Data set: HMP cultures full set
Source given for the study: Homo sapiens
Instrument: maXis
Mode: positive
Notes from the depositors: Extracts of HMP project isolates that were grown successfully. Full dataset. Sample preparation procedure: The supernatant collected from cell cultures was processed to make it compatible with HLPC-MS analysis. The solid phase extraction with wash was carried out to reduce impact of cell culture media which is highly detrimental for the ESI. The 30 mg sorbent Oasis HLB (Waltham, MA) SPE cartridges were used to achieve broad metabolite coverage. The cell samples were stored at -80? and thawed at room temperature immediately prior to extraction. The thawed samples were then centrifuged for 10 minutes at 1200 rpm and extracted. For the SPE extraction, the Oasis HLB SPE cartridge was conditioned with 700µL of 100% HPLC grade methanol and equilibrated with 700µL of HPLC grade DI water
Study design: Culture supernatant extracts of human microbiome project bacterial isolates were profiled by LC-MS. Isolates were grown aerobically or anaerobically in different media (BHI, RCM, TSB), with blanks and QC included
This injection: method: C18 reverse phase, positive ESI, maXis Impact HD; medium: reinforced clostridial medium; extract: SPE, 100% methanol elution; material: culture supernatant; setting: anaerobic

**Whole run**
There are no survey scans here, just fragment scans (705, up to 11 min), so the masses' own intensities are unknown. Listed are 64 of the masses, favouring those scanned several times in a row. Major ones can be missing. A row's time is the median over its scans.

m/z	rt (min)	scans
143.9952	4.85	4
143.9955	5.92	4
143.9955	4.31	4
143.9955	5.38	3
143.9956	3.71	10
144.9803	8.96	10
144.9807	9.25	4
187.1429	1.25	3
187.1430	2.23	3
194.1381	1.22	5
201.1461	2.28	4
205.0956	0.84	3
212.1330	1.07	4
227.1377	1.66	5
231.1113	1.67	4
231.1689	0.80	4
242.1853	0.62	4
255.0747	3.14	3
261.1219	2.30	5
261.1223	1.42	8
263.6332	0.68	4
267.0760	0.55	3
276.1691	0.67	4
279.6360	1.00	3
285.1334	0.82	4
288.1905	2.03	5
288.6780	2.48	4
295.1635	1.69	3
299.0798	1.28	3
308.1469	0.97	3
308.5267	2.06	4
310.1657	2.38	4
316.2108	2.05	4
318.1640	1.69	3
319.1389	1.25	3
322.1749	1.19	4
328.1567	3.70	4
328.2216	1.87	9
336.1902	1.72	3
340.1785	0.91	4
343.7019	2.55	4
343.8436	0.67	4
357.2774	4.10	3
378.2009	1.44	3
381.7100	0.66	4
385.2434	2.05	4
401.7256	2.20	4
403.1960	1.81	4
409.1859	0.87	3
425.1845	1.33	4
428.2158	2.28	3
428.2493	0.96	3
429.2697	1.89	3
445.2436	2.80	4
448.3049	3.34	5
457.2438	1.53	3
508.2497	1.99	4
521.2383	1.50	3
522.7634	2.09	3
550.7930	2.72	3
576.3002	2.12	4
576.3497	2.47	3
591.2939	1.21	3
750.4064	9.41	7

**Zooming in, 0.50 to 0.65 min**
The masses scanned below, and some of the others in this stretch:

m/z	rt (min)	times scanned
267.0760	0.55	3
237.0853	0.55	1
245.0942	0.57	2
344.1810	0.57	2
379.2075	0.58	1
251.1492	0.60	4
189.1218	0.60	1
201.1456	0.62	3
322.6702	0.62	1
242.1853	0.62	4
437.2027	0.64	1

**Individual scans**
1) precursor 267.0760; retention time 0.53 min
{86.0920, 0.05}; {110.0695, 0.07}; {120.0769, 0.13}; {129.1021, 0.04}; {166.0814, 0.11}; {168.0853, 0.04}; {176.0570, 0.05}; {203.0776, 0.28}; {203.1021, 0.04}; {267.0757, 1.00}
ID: Best ion formula, uncertain: C10H16N2NaO3S+. This ion alone may not settle the call. Confidence 0.60.

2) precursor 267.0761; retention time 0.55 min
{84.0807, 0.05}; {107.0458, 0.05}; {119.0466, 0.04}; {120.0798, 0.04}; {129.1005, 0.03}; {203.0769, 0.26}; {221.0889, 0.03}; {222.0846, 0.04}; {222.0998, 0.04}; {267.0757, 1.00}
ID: Best ion formula, uncertain: C10H16N2NaO3S+. This ion alone may not settle the call. Confidence 0.52.

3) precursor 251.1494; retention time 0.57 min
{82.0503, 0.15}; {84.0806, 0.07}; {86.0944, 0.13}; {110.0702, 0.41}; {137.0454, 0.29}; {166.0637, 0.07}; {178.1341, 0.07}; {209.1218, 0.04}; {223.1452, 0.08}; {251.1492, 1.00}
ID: C12H19N4O2+; most likely C12H18N4O2 as [M+H]+. No structure assigned. Confidence 0.77.

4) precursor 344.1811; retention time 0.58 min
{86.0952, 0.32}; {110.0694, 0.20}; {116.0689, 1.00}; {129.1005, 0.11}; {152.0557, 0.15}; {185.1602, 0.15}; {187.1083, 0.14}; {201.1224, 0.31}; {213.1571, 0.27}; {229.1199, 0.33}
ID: Ion formula C15H26N3O6+; adduct and structure open. This scan alone may not settle the call.

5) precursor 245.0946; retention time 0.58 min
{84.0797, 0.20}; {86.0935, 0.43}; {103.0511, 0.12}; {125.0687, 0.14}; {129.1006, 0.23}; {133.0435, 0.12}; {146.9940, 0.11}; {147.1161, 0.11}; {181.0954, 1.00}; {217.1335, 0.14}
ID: C10H17N2O3S+; most likely C10H16N2O3S as [M+H]+. No structure assigned. This scan alone may not settle the call. Confidence 0.71.
Possible structures for C10H16N2O3S [M+H]+ (probability): Cyclo(L-Pro-OMet), C[S+]([O-])CCC1NC(=O)C2CCCN2C1=O 14% | not listed 86%

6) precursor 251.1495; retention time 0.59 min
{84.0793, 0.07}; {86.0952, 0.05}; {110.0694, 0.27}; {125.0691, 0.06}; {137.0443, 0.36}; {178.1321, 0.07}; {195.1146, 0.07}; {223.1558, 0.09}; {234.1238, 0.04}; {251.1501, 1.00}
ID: Precursor loses NH3 to 234.1238. Fragments: 223.1558 C11H19N4O+, 137.0443 C5H5N4O+, 84.0793 C5H10N+. C12H19N4O2+; most likely C12H18N4O2 as [M+H]+. No structure assigned. Confidence 0.78.

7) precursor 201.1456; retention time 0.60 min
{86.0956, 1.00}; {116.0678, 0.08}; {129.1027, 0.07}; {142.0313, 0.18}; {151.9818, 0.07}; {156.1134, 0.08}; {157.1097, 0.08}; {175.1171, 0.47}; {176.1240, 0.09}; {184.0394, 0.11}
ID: No formula scored well. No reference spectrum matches.

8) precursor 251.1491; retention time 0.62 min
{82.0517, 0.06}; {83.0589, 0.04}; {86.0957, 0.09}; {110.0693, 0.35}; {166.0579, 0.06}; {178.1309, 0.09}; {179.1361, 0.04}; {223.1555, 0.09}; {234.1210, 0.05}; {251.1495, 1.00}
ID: Precursor loses NH3 to 234.1210. Ion formula C12H19N4O2+; adduct and structure open. This scan alone may not settle the call.

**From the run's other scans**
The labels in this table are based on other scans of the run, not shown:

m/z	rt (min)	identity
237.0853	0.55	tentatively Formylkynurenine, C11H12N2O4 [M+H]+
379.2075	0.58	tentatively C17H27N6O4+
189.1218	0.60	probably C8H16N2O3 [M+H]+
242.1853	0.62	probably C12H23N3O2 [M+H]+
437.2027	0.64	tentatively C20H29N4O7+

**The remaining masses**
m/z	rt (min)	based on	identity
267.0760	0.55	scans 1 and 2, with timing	probably [M+Na]+ of the molecule that gives 245.0942 (C10H16N2O3S)
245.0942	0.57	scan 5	probably C10H16N2O3S [M+H]+
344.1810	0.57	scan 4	probably C15H26N3O6+
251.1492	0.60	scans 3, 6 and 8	probably C12H18N4O2 [M+H]+
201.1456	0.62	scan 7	unknown
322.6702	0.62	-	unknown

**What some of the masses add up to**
- At 0.57 min, 2 masses probably come from one molecule, C10H16N2O3S: 245.0942 [M+H]+ and 267.0760 [M+Na]+.